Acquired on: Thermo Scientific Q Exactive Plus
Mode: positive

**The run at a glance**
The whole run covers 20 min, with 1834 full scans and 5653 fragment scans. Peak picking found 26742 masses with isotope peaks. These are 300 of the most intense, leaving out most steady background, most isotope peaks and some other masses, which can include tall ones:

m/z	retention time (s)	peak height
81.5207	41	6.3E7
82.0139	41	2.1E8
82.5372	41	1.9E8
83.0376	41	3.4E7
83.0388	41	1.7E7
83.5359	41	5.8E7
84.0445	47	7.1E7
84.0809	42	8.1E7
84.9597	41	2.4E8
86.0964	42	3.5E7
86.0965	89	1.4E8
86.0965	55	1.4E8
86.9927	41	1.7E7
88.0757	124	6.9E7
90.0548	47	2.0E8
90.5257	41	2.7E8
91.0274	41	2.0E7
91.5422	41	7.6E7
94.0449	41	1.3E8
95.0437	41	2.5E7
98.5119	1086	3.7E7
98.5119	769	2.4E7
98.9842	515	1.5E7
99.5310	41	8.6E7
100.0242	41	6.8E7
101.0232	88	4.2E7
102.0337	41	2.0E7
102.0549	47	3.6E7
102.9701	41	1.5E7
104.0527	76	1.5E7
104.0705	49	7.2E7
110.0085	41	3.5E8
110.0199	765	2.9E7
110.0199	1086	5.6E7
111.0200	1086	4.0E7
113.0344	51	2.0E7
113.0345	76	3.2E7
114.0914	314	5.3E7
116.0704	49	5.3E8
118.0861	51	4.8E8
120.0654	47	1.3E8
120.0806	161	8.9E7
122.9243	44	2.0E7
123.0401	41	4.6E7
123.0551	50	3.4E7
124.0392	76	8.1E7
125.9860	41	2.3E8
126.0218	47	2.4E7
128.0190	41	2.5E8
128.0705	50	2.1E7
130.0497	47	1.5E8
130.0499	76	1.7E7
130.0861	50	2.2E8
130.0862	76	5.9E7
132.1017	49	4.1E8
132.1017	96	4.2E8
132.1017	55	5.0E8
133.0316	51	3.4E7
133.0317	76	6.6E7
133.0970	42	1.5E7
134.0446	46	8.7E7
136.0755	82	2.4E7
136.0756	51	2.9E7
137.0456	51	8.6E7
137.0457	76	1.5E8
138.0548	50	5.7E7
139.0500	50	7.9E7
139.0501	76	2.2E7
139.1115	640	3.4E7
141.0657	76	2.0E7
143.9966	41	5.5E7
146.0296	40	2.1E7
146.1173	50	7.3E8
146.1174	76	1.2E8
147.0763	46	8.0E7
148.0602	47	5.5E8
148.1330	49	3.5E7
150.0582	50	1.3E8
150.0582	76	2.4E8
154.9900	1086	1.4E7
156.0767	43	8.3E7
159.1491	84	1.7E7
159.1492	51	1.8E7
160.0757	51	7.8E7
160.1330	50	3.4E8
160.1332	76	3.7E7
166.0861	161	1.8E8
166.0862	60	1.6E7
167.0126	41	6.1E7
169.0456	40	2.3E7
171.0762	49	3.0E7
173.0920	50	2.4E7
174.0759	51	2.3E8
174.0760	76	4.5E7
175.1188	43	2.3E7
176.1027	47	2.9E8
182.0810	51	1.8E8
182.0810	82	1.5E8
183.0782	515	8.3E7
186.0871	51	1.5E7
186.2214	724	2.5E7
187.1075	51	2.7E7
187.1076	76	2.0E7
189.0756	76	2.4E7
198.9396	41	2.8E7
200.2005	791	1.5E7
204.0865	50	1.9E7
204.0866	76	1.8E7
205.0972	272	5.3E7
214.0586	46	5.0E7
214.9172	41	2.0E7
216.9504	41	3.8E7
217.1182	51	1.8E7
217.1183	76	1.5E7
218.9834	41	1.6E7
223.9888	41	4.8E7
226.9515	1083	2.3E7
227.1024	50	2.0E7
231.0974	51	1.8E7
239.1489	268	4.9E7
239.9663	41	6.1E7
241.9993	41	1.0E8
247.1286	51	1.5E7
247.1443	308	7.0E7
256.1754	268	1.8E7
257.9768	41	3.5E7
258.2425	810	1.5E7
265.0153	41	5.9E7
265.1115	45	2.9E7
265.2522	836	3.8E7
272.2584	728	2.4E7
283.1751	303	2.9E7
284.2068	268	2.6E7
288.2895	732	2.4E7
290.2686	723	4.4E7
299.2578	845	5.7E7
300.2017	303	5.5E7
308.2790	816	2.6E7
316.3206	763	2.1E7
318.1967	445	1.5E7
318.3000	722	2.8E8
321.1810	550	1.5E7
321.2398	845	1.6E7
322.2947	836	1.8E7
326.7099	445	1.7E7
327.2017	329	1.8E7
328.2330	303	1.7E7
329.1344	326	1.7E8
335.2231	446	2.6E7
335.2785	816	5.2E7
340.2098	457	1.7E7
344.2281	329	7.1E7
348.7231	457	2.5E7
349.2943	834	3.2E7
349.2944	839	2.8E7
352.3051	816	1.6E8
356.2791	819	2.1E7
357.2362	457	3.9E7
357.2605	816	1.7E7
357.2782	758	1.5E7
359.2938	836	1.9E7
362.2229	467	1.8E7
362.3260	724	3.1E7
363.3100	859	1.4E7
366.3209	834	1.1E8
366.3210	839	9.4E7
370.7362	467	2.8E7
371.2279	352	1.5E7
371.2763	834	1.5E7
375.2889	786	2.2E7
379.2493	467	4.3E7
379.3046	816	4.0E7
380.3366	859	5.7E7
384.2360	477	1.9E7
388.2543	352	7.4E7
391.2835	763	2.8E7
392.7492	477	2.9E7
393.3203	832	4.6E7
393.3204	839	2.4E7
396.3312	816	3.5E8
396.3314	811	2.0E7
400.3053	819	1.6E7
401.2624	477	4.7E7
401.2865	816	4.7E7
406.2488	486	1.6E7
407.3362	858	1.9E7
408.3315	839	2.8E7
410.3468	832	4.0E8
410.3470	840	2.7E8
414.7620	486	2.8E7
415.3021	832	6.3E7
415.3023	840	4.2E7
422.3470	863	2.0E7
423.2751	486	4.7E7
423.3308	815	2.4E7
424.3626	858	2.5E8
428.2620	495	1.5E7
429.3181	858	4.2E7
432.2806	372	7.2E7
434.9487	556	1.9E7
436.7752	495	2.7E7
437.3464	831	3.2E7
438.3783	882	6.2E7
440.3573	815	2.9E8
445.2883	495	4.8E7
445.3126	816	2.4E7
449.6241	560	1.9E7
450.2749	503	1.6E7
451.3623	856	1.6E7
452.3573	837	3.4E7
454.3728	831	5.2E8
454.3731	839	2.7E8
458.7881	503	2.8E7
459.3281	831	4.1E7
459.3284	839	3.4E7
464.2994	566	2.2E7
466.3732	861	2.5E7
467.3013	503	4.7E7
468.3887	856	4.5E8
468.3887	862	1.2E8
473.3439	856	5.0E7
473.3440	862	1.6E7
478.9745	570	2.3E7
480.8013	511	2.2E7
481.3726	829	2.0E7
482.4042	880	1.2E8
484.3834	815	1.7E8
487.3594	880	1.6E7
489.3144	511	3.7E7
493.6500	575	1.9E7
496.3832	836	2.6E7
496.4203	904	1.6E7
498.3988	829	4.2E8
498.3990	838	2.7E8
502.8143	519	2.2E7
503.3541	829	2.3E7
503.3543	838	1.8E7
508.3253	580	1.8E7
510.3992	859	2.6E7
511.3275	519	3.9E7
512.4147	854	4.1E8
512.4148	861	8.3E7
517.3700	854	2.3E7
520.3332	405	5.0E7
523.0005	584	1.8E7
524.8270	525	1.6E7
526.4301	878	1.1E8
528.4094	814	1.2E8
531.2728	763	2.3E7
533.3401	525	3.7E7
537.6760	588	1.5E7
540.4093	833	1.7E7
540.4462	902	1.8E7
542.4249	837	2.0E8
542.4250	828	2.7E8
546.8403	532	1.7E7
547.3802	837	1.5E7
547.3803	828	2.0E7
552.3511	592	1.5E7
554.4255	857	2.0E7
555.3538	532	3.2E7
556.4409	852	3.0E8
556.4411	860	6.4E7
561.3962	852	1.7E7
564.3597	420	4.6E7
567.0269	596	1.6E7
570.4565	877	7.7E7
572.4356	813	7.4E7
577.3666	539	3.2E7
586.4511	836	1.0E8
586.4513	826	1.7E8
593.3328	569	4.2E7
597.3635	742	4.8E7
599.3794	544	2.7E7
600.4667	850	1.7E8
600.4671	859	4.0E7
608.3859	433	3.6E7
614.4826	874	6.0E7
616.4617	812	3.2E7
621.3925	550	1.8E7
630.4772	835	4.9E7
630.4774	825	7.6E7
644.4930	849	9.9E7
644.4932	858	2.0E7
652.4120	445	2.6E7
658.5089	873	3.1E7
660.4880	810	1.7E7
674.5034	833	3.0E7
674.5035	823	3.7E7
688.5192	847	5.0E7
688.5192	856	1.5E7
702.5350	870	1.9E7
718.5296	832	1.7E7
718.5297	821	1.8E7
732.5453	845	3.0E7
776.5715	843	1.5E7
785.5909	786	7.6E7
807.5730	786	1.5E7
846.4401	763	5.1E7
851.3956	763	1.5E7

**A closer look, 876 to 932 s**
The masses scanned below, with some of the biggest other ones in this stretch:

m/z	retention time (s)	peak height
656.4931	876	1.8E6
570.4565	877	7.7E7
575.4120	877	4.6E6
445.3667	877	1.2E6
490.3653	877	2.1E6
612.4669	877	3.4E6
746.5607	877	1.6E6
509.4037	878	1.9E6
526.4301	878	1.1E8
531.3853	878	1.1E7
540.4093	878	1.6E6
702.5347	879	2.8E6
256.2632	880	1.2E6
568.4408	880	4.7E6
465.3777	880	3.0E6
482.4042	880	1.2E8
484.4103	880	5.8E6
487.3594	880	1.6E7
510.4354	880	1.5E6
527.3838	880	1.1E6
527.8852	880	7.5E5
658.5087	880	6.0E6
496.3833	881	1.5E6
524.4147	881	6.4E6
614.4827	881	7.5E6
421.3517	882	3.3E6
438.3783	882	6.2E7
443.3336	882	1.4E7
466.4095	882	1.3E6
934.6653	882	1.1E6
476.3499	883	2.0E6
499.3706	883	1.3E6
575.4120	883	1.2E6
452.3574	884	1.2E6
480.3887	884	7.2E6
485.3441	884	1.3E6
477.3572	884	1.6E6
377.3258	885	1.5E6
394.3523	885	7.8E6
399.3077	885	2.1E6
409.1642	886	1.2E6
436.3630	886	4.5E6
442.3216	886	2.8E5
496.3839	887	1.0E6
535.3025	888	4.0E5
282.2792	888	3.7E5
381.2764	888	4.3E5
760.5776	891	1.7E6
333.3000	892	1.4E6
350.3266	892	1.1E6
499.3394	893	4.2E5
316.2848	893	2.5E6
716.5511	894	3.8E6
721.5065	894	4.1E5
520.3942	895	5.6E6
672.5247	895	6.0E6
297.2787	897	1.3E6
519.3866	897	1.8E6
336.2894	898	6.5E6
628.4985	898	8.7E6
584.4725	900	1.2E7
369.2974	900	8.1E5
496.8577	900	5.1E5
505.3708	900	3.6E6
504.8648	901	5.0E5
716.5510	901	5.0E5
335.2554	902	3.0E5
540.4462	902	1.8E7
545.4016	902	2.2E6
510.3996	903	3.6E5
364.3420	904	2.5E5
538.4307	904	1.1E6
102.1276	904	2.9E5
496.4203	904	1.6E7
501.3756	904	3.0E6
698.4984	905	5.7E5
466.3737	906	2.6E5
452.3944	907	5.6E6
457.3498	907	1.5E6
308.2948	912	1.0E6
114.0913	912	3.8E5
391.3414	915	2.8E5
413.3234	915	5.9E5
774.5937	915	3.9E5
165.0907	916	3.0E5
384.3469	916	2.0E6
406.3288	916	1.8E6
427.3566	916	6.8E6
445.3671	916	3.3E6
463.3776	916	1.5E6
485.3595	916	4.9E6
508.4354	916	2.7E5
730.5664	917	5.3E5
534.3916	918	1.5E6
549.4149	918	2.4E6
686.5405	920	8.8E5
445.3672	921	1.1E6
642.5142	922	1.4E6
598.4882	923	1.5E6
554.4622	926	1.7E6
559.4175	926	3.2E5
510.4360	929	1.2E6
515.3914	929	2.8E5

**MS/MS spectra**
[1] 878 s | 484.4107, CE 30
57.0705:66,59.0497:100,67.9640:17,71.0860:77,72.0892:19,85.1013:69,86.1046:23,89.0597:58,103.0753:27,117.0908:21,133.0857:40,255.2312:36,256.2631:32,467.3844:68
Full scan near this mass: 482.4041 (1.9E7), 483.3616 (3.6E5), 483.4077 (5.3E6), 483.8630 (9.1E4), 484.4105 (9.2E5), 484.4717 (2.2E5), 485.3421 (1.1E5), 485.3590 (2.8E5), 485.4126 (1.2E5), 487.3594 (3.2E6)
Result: Mass differences fit NH3 to 467.3844. Small ions: 103.0753 C5H11O2+, 89.0597 C4H9O2+, 85.1013 C6H13+, 71.0860 C5H11+, 59.0497 C3H7O+, 57.0705 C4H9+. Commonly read as 89.0597 (polyethylene glycol unit), though other structures fit. No formula scored well. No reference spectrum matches.

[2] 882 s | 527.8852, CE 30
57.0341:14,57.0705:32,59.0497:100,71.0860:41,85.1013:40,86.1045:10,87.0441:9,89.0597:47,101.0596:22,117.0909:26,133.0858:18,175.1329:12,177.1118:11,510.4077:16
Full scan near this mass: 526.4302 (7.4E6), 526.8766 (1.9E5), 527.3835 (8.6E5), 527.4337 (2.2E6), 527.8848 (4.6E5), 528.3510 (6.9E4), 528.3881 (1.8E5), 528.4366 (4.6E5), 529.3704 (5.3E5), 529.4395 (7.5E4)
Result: Small ions: 117.0909 C6H13O2+, 101.0596 C5H9O2+, 89.0597 C4H9O2+, 87.0441 C4H7O2+, 85.1013 C6H13+, 71.0860 C5H11+, 59.0497 C3H7O+, 57.0705 C4H9+, 57.0341 C3H5O+. Commonly read as 89.0597 (polyethylene glycol unit), though other structures fit. No formula scored well. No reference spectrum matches. The spectrum may be mixed.

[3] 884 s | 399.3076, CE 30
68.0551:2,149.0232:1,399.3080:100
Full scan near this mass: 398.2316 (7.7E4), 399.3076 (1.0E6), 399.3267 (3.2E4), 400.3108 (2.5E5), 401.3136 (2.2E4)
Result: Composition C21H44NaO5+; not identified further. This ion alone may not settle the call.

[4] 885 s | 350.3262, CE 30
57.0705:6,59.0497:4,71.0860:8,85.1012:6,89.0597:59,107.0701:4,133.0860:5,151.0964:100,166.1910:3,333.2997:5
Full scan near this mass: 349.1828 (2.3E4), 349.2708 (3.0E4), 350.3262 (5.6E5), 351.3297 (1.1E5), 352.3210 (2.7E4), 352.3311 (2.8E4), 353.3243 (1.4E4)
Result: Tentatively 2-[2-(2-tridecoxyethoxy)ethoxy]ethanol, CCCCCCCCCCCCCOCCOCCOCCO or a related isomer (C19H40O4, [M+NH4]+). (p = 0.57).
Peaks:
  333.2997 = C19H41O4+
  151.0964 = C6H15O4+
  107.0701 = C4H11O3+
  85.1012 = C6H13+
  71.0860 = C5H11+
  59.0497 = C3H7O+
  57.0705 = C4H9+

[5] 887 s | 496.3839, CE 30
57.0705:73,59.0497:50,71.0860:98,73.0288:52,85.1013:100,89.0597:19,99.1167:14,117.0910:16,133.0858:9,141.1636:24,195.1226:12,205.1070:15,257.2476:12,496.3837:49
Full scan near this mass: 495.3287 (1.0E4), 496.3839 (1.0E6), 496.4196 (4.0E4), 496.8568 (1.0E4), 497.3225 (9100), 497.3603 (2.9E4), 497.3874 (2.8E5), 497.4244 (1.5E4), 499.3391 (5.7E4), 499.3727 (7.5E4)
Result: Tentative composition C25H54NO8+. (p = 0.66).
Peaks:
  496.3837 = C25H54NO8+ (precursor)
  257.2476 = C16H33O2+
  205.1070 = C9H17O5+
  195.1226 = C8H19O5+
  141.1636 = C10H21+
  117.0910 = C6H13O2+
  99.1167 = C7H15+
  89.0597 = C4H9O2+
  85.1013 = C6H13+
  73.0288 = C3H5O2+
  71.0860 = C5H11+
  59.0497 = C3H7O+
  57.0705 = C4H9+

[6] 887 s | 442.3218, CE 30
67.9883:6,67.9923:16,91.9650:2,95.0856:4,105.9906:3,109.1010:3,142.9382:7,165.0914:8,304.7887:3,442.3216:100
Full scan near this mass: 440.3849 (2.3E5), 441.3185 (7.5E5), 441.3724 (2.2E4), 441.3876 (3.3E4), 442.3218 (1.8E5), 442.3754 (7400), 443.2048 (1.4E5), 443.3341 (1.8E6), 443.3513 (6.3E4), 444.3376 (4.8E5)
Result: Small ions: 165.0914 C10H13O2+, 109.1010 C8H13+, 95.0856 C7H11+. No formula scored well. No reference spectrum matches.

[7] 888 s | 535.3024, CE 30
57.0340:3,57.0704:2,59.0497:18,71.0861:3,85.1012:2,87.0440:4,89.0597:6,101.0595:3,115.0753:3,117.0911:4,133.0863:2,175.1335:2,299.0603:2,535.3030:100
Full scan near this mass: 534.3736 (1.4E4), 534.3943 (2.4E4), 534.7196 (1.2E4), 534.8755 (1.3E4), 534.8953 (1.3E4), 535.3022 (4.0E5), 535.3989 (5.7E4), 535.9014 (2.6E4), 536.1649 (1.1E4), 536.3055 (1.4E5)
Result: Small ions: 117.0911 C6H13O2+, 115.0753 C6H11O2+, 89.0597 C4H9O2+, 87.0440 C4H7O2+, 85.1012 C6H13+, 71.0861 C5H11+, 59.0497 C3H7O+, 57.0704 C4H9+, 57.0340 C3H5O+. Commonly read as 89.0597 (polyethylene glycol unit), though other structures fit. No formula scored well. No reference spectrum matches.

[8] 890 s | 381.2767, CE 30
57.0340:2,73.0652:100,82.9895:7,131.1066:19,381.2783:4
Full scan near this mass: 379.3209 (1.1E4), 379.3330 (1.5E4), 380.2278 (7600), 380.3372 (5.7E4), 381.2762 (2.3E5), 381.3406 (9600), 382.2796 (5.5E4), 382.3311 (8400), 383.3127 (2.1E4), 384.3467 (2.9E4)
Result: Small ions: 131.1066 C7H15O2+, 73.0652 C4H9O+. Formula candidates: C19H42O5P+, score 0.32. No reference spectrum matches.

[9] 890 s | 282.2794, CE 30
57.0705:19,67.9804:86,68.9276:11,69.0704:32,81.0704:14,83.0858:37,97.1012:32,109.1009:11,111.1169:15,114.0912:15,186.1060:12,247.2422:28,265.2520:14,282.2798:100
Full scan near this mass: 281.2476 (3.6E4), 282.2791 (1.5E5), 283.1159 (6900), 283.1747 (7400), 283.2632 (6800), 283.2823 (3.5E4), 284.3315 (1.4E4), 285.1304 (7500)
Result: Composition C18H36NO+; not identified further. (p = 0.92).
Peaks:
  282.2798 = C18H36NO+ (precursor)
  265.2520 = C18H33O+
  247.2422 = C18H31+
  114.0912 = C6H12NO+
  111.1169 = C8H15+
  109.1009 = C8H13+
  97.1012 = C7H13+
  83.0858 = C6H11+
  81.0704 = C6H9+
  69.0704 = C5H9+
  57.0705 = C4H9+

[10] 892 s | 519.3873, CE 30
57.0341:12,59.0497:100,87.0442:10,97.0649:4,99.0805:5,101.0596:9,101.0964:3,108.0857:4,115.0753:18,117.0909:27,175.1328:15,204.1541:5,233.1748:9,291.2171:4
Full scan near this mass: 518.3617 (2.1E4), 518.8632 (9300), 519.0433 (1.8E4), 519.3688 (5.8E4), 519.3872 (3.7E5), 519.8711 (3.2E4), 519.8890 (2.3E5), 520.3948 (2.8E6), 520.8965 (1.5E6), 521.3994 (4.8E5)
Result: Small ions: 117.0909 C6H13O2+, 115.0753 C6H11O2+, 101.0596 C5H9O2+, 99.0805 C6H11O+, 87.0442 C4H7O2+, 59.0497 C3H7O+, 57.0341 C3H5O+. No formula scored well. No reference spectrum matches.

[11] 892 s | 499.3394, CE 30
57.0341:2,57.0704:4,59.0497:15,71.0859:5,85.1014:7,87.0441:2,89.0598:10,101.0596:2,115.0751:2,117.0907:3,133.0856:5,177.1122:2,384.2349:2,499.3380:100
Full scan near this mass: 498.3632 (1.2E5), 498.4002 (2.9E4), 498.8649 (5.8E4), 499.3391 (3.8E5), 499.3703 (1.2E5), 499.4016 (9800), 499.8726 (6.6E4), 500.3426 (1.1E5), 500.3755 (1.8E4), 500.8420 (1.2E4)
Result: Tentative composition C29H48NaO5+. This ion alone may not settle the call. (p = 0.71).
Peaks:
  499.3380 = C29H48NaO5+ (precursor)
  117.0907 = C6H13O2+
  115.0751 = C6H11O2+
  101.0596 = C5H9O2+
  87.0441 = C4H7O2+
  85.1014 = C6H13+
  71.0859 = C5H11+
  59.0497 = C3H7O+
  57.0704 = C4H9+
  57.0341 = C3H5O+

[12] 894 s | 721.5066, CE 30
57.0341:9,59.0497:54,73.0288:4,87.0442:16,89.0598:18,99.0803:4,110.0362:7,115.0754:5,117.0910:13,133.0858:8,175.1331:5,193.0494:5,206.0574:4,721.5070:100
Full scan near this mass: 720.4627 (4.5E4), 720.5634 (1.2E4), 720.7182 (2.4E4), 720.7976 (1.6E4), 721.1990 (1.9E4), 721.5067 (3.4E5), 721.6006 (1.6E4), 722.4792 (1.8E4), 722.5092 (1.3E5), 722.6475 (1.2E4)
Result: Tentative composition C36H74NaO12+. This ion alone may not settle the call. (p = 0.69).
Peaks:
  721.5070 = C36H74NaO12+ (precursor)
  193.0494 = C10H9O4+
  175.1331 = C9H19O3+
  117.0910 = C6H13O2+
  115.0754 = C6H11O2+
  110.0362 = C6H6O2+•
  99.0803 = C6H11O+
  89.0598 = C4H9O2+
  87.0442 = C4H7O2+
  73.0288 = C3H5O2+
  59.0497 = C3H7O+
  57.0341 = C3H5O+

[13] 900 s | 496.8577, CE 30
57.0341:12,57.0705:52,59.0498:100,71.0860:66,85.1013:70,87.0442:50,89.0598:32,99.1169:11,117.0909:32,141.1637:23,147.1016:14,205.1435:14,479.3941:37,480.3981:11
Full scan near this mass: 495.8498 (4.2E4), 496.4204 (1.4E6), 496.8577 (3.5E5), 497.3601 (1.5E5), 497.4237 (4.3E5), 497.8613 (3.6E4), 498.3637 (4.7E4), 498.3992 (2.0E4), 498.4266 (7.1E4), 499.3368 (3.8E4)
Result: Small ions: 147.1016 C7H15O3+, 141.1637 C10H21+, 117.0909 C6H13O2+, 99.1169 C7H15+, 89.0598 C4H9O2+, 87.0442 C4H7O2+, 85.1013 C6H13+, 71.0860 C5H11+, 59.0498 C3H7O+, 57.0705 C4H9+, 57.0341 C3H5O+. Commonly read as 89.0598 (polyethylene glycol unit), though other structures fit. No formula scored well. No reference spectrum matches. The spectrum may be mixed.

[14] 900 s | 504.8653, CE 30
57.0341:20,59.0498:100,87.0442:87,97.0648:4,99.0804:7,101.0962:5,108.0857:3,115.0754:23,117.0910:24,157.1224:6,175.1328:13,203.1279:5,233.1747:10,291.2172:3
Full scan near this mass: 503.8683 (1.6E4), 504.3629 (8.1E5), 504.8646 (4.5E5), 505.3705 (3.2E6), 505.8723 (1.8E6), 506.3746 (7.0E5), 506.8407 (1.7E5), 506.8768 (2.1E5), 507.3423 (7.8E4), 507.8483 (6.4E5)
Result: Small ions: 157.1224 C9H17O2+, 117.0910 C6H13O2+, 115.0754 C6H11O2+, 99.0804 C6H11O+, 87.0442 C4H7O2+, 59.0498 C3H7O+, 57.0341 C3H5O+. No formula scored well. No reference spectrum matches. The spectrum may be mixed.

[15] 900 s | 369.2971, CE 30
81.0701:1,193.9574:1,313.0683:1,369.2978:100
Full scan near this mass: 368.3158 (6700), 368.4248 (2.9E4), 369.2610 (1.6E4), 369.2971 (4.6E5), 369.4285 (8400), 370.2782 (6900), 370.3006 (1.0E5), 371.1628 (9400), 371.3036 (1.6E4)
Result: Composition C20H42NaO4+; not identified further. This ion alone may not settle the call.

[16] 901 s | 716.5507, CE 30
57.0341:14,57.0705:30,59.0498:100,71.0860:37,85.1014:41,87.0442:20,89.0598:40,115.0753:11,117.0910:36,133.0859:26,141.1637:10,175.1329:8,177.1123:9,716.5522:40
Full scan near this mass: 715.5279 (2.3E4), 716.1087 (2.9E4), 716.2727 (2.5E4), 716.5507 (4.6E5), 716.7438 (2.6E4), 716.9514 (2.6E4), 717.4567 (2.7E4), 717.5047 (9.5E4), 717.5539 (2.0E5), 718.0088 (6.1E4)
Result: Ion C36H78NO12+, likely [M+NH4]+ of C36H74O12; structure open. (p = 0.82).
Chance of each structure for C36H74O12 [M+NH4]+:
  CCCCCCCCCCOCC(C)OCC(C)OCC(C)OCC(C)OCCOCCOCCOCCOCCOCCOCCO (in silico) (16%)
  other (84%)
Peaks:
  716.5522 = C36H78NO12+ (precursor)
  177.1123 = C8H17O4+
  175.1329 = C9H19O3+
  141.1637 = C10H21+
  117.0910 = C6H13O2+
  115.0753 = C6H11O2+
  89.0598 = C4H9O2+
  87.0442 = C4H7O2+
  85.1014 = C6H13+
  71.0860 = C5H11+
  59.0498 = C3H7O+
  57.0705 = C4H9+
  57.0341 = C3H5O+

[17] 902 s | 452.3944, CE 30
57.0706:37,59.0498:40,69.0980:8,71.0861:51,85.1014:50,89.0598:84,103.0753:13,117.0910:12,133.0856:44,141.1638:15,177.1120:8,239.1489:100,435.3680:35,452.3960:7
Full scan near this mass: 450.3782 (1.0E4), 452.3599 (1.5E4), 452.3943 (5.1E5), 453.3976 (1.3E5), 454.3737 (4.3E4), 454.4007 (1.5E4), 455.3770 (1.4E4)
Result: Tentatively CCCCCCCCCCCCCCOCCOCCOCCOCCOCCO or a related isomer (C24H50O6, [M+NH4]+). (p = 0.52). Likely class: Organooxygen compounds.
Peaks:
  452.3960 = C24H54NO6+ (precursor)
  435.3680 = C24H51O6+
  239.1489 = C10H23O6+
  141.1638 = C10H21+
  117.0910 = C6H13O2+
  103.0753 = C5H11O2+
  85.1014 = C6H13+
  71.0861 = C5H11+
  59.0498 = C3H7O+
  57.0706 = C4H9+

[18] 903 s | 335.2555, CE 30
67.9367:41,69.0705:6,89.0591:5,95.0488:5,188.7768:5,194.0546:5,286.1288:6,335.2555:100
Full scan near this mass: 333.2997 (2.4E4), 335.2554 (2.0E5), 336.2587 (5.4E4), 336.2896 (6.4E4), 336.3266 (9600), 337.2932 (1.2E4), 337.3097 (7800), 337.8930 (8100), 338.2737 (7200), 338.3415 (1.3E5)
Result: Composition C19H36NaO3+; not identified further. This ion alone may not settle the call.

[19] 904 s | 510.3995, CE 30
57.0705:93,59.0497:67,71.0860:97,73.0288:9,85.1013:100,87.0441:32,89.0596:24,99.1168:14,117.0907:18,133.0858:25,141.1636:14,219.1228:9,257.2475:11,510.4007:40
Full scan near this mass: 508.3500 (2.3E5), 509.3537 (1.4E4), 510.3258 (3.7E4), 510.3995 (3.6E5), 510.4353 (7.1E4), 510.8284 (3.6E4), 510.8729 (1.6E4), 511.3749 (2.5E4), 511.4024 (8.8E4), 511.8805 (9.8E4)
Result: Ion C26H56NO8+, likely [M+NH4]+ of C26H52O8; structure open. (p = 0.75).
Peaks:
  510.4007 = C26H56NO8+ (precursor)
  257.2475 = C16H33O2+
  219.1228 = C10H19O5+
  141.1636 = C10H21+
  117.0907 = C6H13O2+
  99.1168 = C7H15+
  89.0596 = C4H9O2+
  87.0441 = C4H7O2+
  85.1013 = C6H13+
  73.0288 = C3H5O2+
  71.0860 = C5H11+
  59.0497 = C3H7O+
  57.0705 = C4H9+

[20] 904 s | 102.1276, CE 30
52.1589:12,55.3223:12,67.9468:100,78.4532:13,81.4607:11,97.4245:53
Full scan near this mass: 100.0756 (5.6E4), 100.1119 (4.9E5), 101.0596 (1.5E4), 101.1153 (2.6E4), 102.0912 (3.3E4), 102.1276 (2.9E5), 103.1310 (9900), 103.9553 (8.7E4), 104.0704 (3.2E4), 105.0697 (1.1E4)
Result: Tentative composition C6H16N+. This scan alone may not settle the call. Some main peaks are unassigned, so the spectrum may be mixed.

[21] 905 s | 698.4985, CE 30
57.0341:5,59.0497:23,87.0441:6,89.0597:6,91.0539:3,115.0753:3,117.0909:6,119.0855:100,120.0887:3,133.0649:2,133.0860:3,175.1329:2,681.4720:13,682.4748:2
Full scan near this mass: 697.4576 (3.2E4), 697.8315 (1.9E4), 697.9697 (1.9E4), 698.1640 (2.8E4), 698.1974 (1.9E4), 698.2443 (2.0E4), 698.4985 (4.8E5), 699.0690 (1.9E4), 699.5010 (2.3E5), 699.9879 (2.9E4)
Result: Tentative composition C42H68NO7+. This scan alone may not settle the call. (p = 0.71).
Peaks:
  681.4720 = C42H65O7+
  119.0855 = C9H11+
  117.0909 = C6H13O2+
  87.0441 = C4H7O2+
  59.0497 = C3H7O+
  57.0341 = C3H5O+

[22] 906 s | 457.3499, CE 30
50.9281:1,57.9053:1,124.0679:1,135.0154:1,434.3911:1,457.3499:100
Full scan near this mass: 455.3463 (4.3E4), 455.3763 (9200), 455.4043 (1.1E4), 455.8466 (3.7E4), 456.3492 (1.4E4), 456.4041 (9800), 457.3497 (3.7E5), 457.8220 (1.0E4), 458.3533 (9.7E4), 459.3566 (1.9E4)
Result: Appears at about the same time as scan 17, and together they fit one molecule, C24H50O6, as [M+NH4]+ there and [M+Na]+ here. So this ion is probably C24H50NaO6+.

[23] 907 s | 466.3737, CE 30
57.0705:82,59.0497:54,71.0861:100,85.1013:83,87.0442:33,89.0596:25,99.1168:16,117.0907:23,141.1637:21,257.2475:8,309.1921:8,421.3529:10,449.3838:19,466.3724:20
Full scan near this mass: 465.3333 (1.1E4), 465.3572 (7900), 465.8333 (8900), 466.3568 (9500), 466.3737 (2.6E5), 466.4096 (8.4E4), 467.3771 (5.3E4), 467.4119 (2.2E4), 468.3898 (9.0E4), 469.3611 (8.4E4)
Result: Ion C24H52NO7+, likely [M+NH4]+ of C24H48O7; structure open. (p = 0.81).
Peaks:
  466.3724 = C24H52NO7+ (precursor)
  421.3529 = C23H49O6+
  309.1921 = C14H29O7+
  257.2475 = C16H33O2+
  141.1637 = C10H21+
  117.0907 = C6H13O2+
  99.1168 = C7H15+
  87.0442 = C4H7O2+
  85.1013 = C6H13+
  71.0861 = C5H11+
  59.0497 = C3H7O+
  57.0705 = C4H9+

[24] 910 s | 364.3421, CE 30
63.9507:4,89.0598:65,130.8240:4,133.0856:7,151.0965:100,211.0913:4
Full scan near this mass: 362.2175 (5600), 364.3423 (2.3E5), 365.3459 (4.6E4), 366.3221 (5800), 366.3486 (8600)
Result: Tentatively 2-[2-(2-tetradecoxyethoxy)ethoxy]ethanol, CCCCCCCCCCCCCCOCCOCCOCCO or a related isomer (C20H42O4, [M+NH4]+). (p = 0.58).
Peaks:
  151.0965 = C6H15O4+

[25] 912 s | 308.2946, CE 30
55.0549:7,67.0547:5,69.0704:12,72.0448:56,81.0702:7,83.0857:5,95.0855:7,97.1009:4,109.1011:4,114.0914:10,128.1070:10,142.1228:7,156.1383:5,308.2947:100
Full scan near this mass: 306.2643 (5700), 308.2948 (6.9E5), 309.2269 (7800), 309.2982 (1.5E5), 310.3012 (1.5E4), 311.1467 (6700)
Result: Tentatively the lipid FA 18:2 amide of dimethylamine (C20H37NO, [M+H]+). (p = 0.60).
Peaks:
  308.2947 = C20H38NO+ (precursor)
  156.1383 = C9H18NO+
  142.1228 = C8H16NO+
  128.1070 = C7H14NO+
  114.0914 = C6H12NO+
  109.1011 = C8H13+
  97.1009 = C7H13+
  95.0855 = C7H11+
  83.0857 = C6H11+
  81.0702 = C6H9+
  72.0448 = C3H6NO+
  69.0704 = C5H9+
  67.0547 = C5H7+
  55.0549 = C4H7+

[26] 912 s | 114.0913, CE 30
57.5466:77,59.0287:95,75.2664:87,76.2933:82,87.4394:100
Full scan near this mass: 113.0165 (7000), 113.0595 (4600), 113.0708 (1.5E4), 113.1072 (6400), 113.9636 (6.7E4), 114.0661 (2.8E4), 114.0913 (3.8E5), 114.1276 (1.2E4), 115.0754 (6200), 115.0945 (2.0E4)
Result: Tentative composition C6H12NO+. This scan alone may not settle the call. Some main peaks are unassigned, so the spectrum may be mixed.

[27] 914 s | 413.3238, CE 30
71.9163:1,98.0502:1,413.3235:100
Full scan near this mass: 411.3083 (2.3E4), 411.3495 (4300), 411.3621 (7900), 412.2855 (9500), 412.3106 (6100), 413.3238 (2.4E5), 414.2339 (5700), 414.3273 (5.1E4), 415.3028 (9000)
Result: Composition C22H46NaO5+; not identified further. This ion alone may not settle the call.

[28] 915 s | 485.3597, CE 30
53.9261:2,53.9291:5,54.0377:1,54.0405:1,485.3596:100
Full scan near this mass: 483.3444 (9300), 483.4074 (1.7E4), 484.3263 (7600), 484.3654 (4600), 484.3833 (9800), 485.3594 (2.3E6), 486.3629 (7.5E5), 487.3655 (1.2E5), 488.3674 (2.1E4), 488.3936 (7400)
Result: Composition C29H50NaO4+; not identified further. This ion alone may not settle the call.

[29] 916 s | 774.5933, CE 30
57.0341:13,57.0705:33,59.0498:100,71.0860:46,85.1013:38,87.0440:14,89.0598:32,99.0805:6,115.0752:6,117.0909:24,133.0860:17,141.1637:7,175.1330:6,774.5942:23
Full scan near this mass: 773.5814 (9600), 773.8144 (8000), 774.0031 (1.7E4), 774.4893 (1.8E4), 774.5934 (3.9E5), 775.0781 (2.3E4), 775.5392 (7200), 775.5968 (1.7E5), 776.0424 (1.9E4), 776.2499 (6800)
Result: Ion C39H84NO13+, likely [M+NH4]+ of C39H80O13; structure open. (p = 0.78).
Chance of each structure for C39H80O13 [M+NH4]+:
  CCCCCCCCCCOCC(C)OCC(C)OCC(C)OCC(C)OCC(C)OCCOCCOCCOCCOCCOCCOCCO (in silico) (21%)
  other (79%)
Peaks:
  774.5942 = C39H84NO13+ (precursor)
  175.1330 = C9H19O3+
  141.1637 = C10H21+
  117.0909 = C6H13O2+
  115.0752 = C6H11O2+
  99.0805 = C6H11O+
  89.0598 = C4H9O2+
  87.0440 = C4H7O2+
  85.1013 = C6H13+
  71.0860 = C5H11+
  59.0498 = C3H7O+
  57.0705 = C4H9+
  57.0341 = C3H5O+

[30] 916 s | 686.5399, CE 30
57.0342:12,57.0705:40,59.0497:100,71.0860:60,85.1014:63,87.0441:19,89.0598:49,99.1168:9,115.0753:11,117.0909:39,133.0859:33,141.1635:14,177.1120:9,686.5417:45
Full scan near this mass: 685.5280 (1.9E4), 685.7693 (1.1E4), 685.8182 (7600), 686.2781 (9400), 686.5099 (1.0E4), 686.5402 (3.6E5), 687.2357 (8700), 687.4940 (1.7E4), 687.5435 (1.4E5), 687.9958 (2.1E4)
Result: Ion C35H76NO11+, likely [M+NH4]+ of C35H72O11; structure open. (p = 0.87). Likely class: Organooxygen compounds.
Chance of each structure for C35H72O11 [M+NH4]+:
  CCCCCCCCCCOCC(C)OCC(C)OCC(C)OCC(C)OCC(C)OCCOCCOCCOCCOCCO (in silico) (20%)
  other (80%)
Peaks:
  686.5417 = C35H76NO11+ (precursor)
  177.1120 = C8H17O4+
  141.1635 = C10H21+
  117.0909 = C6H13O2+
  115.0753 = C6H11O2+
  99.1168 = C7H15+
  89.0598 = C4H9O2+
  87.0441 = C4H7O2+
  85.1014 = C6H13+
  71.0860 = C5H11+
  59.0497 = C3H7O+
  57.0705 = C4H9+
  57.0342 = C3H5O+

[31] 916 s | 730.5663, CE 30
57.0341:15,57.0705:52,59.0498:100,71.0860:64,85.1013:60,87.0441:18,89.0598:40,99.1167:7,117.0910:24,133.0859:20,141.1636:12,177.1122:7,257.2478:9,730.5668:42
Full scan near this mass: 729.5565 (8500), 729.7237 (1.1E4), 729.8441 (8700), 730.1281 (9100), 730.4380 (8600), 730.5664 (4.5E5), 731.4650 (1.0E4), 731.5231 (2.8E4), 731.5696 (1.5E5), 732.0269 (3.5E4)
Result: Ion C37H80NO12+, likely [M+NH4]+ of C37H76O12; structure open. (p = 0.83). Likely class: Organooxygen compounds.
Chance of each structure for C37H76O12 [M+NH4]+:
  CCCCCCCCCCOCC(C)OCC(C)OCC(C)OCC(C)OCC(C)OCCOCCOCCOCCOCCOCCO (in silico) (21%)
  other (79%)
Peaks:
  730.5668 = C37H80NO12+ (precursor)
  257.2478 = C16H33O2+
  177.1122 = C8H17O4+
  141.1636 = C10H21+
  117.0910 = C6H13O2+
  99.1167 = C7H15+
  89.0598 = C4H9O2+
  87.0441 = C4H7O2+
  85.1013 = C6H13+
  71.0860 = C5H11+
  59.0498 = C3H7O+
  57.0705 = C4H9+
  57.0341 = C3H5O+

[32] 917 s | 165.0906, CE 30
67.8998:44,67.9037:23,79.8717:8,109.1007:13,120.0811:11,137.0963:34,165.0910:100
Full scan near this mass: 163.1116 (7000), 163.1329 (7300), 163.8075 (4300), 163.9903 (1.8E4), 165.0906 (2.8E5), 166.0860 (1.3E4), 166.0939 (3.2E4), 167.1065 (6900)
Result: Mass differences fit CO to 137.0963. Small ions: 137.0963 C9H13O+, 120.0811 C8H10N+, 109.1007 C8H13+. Commonly read as 120.0811 (phenylalanine immonium), though other structures fit. No formula scored well. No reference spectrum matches.

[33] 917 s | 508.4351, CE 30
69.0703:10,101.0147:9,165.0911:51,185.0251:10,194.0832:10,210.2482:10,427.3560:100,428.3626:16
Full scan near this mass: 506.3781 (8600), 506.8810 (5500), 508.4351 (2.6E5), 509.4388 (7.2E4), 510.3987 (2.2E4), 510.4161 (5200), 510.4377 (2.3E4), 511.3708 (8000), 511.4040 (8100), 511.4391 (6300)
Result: Tentative composition C31H58NO4+. (p = 0.76).
Peaks:
  427.3560 = C29H47O2+
  165.0911 = C10H13O2+
  69.0703 = C5H9+

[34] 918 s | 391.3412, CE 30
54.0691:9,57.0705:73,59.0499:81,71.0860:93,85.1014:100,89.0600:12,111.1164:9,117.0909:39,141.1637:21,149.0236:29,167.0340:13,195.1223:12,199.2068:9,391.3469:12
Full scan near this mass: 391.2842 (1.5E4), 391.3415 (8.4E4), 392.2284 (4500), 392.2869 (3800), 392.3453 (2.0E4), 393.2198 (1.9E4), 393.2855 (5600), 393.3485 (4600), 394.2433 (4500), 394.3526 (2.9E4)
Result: Tentatively CCCCCCCCCCOCC(C)OCC(C)OCC(C)OCC(C)O or a related isomer (C22H46O5, [M+H]+). (p = 0.53).
Peaks:
  195.1223 = C8H19O5+
  141.1637 = C10H21+
  117.0909 = C6H13O2+
  111.1164 = C8H15+
  85.1014 = C6H13+
  71.0860 = C5H11+
  59.0499 = C3H7O+
  57.0705 = C4H9+

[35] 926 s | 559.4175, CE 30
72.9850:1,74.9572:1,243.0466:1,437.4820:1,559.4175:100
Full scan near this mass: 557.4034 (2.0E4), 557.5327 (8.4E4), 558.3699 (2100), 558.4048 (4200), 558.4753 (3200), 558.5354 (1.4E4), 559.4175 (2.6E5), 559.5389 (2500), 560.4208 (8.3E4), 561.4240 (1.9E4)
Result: Composition C29H60NaO8+; not identified further. This ion alone may not settle the call.

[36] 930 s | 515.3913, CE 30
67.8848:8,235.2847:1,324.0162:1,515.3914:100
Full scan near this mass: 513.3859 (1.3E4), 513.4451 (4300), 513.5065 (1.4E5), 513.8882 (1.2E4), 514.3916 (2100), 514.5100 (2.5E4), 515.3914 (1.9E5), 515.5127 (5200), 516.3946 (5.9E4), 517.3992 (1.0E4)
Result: Composition C27H56NaO7+; not identified further. This ion alone may not settle the call.

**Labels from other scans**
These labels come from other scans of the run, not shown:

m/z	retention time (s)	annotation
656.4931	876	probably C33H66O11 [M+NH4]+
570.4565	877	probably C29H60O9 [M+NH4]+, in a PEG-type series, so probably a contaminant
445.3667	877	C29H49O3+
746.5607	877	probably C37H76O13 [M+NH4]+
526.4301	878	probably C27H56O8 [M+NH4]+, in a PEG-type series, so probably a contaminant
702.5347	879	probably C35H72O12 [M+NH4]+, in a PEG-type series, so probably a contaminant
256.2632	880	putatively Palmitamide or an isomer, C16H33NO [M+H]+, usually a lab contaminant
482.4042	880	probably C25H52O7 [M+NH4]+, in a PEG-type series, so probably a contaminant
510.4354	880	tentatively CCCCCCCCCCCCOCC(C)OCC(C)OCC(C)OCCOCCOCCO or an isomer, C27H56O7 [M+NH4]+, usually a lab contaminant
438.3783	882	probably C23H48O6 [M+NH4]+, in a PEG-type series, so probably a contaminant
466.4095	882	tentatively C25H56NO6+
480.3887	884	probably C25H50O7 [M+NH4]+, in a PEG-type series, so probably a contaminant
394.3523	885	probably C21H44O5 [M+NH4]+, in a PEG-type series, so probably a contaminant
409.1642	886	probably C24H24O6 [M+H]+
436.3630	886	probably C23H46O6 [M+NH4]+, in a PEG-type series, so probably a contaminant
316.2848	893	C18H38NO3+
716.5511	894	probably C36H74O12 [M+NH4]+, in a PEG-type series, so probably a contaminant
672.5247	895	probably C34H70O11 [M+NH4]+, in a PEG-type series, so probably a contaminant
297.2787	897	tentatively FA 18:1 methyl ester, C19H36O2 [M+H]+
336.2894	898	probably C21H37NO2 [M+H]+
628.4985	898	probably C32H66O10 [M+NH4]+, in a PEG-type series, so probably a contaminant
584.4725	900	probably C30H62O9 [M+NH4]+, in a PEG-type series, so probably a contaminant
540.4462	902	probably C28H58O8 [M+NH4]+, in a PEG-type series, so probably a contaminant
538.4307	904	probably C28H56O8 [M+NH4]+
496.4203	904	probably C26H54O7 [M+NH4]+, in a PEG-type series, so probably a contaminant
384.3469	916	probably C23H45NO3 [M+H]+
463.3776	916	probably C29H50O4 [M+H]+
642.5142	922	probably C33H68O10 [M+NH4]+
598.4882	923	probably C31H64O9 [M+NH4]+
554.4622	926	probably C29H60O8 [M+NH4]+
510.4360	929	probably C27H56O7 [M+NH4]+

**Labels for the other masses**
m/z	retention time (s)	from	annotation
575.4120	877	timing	probably [M+Na]+ of the molecule that gives 570.4565 (C29H60O9), in a PEG-type series, so probably a contaminant
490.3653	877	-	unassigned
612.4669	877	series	probably an ethoxylated polymer, one of a series with steps of C2H4O
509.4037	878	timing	probably [M+H]+ of the molecule that gives 526.4301 (C27H56O8), in a PEG-type series, so probably a contaminant
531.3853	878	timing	probably [M+Na]+ of the molecule that gives 526.4301 (C27H56O8), in a PEG-type series, so probably a contaminant
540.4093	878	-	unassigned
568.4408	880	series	probably an ethoxylated polymer, one of a series with steps of C2H4O
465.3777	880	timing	probably [M+H]+ of the molecule that gives 482.4042 (C25H52O7), in a PEG-type series, so probably a contaminant
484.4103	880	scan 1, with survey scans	probably an isotope peak of 482.4042
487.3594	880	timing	probably [M+Na]+ of the molecule that gives 482.4042 (C25H52O7), in a PEG-type series, so probably a contaminant
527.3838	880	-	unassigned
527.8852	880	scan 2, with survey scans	probably an isotope peak of 527.3838
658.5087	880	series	probably an ethoxylated polymer, one of a series with steps of C2H4O
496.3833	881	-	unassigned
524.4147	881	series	probably an ethoxylated polymer, one of a series with steps of C2H4O
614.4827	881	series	probably an ethoxylated polymer, one of a series with steps of C2H4O
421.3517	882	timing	probably [M+H]+ of the molecule that gives 438.3783 (C23H48O6), in a PEG-type series, so probably a contaminant
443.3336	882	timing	probably [M+Na]+ of the molecule that gives 438.3783 (C23H48O6), in a PEG-type series, so probably a contaminant
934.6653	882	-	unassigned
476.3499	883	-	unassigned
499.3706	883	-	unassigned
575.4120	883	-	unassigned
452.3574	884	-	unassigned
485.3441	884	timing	probably [M+Na]+ of the molecule that gives 480.3887 (C25H50O7), in a PEG-type series, so probably a contaminant
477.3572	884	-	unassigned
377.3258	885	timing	probably [M+H]+ of the molecule that gives 394.3523 (C21H44O5), in a PEG-type series, so probably a contaminant
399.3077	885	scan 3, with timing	probably [M+Na]+ of the molecule that gives 394.3523 (C21H44O5), in a PEG-type series, so probably a contaminant
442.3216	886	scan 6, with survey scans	probably an isotope peak of 441.3183
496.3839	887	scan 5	tentatively C25H54NO8+
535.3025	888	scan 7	unassigned
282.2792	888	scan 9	C18H36NO+
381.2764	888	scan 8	unassigned
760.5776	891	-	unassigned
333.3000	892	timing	probably [M+H]+ of the molecule that gives 350.3266 (tentatively 2-[2-(2-tridecoxyethoxy)ethoxy]ethanol or an isomer), usually a lab contaminant
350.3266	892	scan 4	tentatively 2-[2-(2-tridecoxyethoxy)ethoxy]ethanol or an isomer, C19H40O4 [M+NH4]+, usually a lab contaminant
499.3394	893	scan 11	tentatively C29H48NaO5+
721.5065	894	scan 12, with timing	probably [M+Na]+ of the molecule that gives 716.5511 (C36H74O12), in a PEG-type series, so probably a contaminant
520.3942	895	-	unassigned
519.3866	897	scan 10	unassigned
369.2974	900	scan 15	probably C20H42NaO4+
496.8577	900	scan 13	unassigned
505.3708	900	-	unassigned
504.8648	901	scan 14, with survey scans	probably an isotope peak of 504.3632
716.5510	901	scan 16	probably C36H74O12 [M+NH4]+
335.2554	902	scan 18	probably C19H36NaO3+
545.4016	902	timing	probably [M+Na]+ of the molecule that gives 540.4462 (C28H58O8), in a PEG-type series, so probably a contaminant
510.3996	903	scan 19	probably C26H52O8 [M+NH4]+
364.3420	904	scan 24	tentatively 2-[2-(2-tetradecoxyethoxy)ethoxy]ethanol or an isomer, C20H42O4 [M+NH4]+, usually a lab contaminant
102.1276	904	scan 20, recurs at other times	tentatively C6H16N+ (the spectrum may be mixed) (perhaps background, or a peak's tail)
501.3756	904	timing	probably [M+Na]+ of the molecule that gives 496.4203 (C26H54O7), in a PEG-type series, so probably a contaminant
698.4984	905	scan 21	tentatively C42H68NO7+
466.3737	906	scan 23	probably C24H48O7 [M+NH4]+
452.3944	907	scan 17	tentatively CCCCCCCCCCCCCCOCCOCCOCCOCCOCCO or an isomer, C24H50O6 [M+NH4]+, usually a lab contaminant
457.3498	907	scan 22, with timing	probably [M+Na]+ of the molecule that gives 452.3944 (tentatively CCCCCCCCCCCCCCOCCOCCOCCOCCOCCO or an isomer), usually a lab contaminant
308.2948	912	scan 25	tentatively FA 18:2 amide of dimethylamine, C20H37NO [M+H]+
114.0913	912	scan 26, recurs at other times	tentatively C6H12NO+ (the spectrum may be mixed) (perhaps background, or a peak's tail)
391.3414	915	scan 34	tentatively CCCCCCCCCCOCC(C)OCC(C)OCC(C)OCC(C)O or an isomer, C22H46O5 [M+H]+, usually a lab contaminant
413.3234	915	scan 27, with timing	probably [M+Na]+ of the molecule that gives 391.3414 (tentatively CCCCCCCCCCOCC(C)OCC(C)OCC(C)OCC(C)O or an isomer), usually a lab contaminant
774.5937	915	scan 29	probably C39H80O13 [M+NH4]+
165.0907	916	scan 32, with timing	probably an in-source fragment of the molecule that gives 508.4354 (tentatively C31H58NO4+)
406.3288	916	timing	probably [M+Na]+ of the molecule that gives 384.3469 (C23H45NO3)
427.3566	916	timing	probably [M+H-2H2O]+ of the molecule that gives 463.3776 (C29H50O4)
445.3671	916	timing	probably [M+H-H2O]+ of the molecule that gives 463.3776 (C29H50O4)
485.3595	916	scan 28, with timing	probably [M+Na]+ of the molecule that gives 463.3776 (C29H50O4)
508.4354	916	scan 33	tentatively C31H58NO4+
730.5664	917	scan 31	probably C37H76O12 [M+NH4]+
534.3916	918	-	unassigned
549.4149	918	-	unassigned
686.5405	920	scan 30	probably C35H72O11 [M+NH4]+
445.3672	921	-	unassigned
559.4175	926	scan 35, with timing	probably [M+Na]+ of the molecule that gives 554.4622 (C29H60O8)
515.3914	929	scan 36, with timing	probably [M+Na]+ of the molecule that gives 510.4360 (C27H56O7)

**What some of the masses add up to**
- At 877 s, 2 masses probably come from one molecule, C29H60O9, in a PEG-type series, so probably a contaminant: 570.4565 [M+NH4]+ and 575.4120 [M+Na]+.
- At 878 s, 3 masses probably come from one molecule, C27H56O8, in a PEG-type series, so probably a contaminant: 526.4301 [M+NH4]+, 509.4037 [M+H]+ and 531.3853 [M+Na]+.
- At 880 s, 3 masses probably come from one molecule, C25H52O7, in a PEG-type series, so probably a contaminant: 482.4042 [M+NH4]+, 465.3777 [M+H]+ and 487.3594 [M+Na]+.
- At 882 s, 3 masses probably come from one molecule, C23H48O6, in a PEG-type series, so probably a contaminant: 438.3783 [M+NH4]+, 421.3517 [M+H]+ and 443.3336 [M+Na]+.
- At 884 s, 2 masses probably come from one molecule, C25H50O7, in a PEG-type series, so probably a contaminant: 480.3887 [M+NH4]+ and 485.3441 [M+Na]+.
- At 885 s, 3 masses probably come from one molecule, C21H44O5, in a PEG-type series, so probably a contaminant: 394.3523 [M+NH4]+, 377.3258 [M+H]+ and 399.3077 [M+Na]+.
- At 892 s, 2 masses probably come from one molecule, tentatively 2-[2-(2-tridecoxyethoxy)ethoxy]ethanol or an isomer (C19H40O4), usually a lab contaminant: 350.3266 [M+NH4]+ and 333.3000 [M+H]+.
- At 894 s, 2 masses probably come from one molecule, C36H74O12, in a PEG-type series, so probably a contaminant: 716.5511 [M+NH4]+ and 721.5065 [M+Na]+.
- At 902 s, 2 masses probably come from one molecule, C28H58O8, in a PEG-type series, so probably a contaminant: 540.4462 [M+NH4]+ and 545.4016 [M+Na]+.
- At 904 s, 2 masses probably come from one molecule, C26H54O7, in a PEG-type series, so probably a contaminant: 496.4203 [M+NH4]+ and 501.3756 [M+Na]+.
- At 907 s, 2 masses probably come from one molecule, tentatively CCCCCCCCCCCCCCOCCOCCOCCOCCOCCO or an isomer (C24H50O6), usually a lab contaminant: 452.3944 [M+NH4]+ and 457.3498 [M+Na]+.
- At 915 s, 2 masses probably come from one molecule, tentatively CCCCCCCCCCOCC(C)OCC(C)OCC(C)OCC(C)O or an isomer (C22H46O5), usually a lab contaminant: 391.3414 [M+H]+ and 413.3234 [M+Na]+.
- At 916 s, 2 masses probably come from one molecule, C23H45NO3: 384.3469 [M+H]+ and 406.3288 [M+Na]+.
- At 916 s, 4 masses probably come from one molecule, C29H50O4: 463.3776 [M+H]+, 485.3595 [M+Na]+, 445.3671 [M+H-H2O]+ and 427.3566 [M+H-2H2O]+.
- At 926 s, 2 masses probably come from one molecule, C29H60O8: 554.4622 [M+NH4]+ and 559.4175 [M+Na]+.
- At 929 s, 2 masses probably come from one molecule, C27H56O7: 510.4360 [M+NH4]+ and 515.3914 [M+Na]+.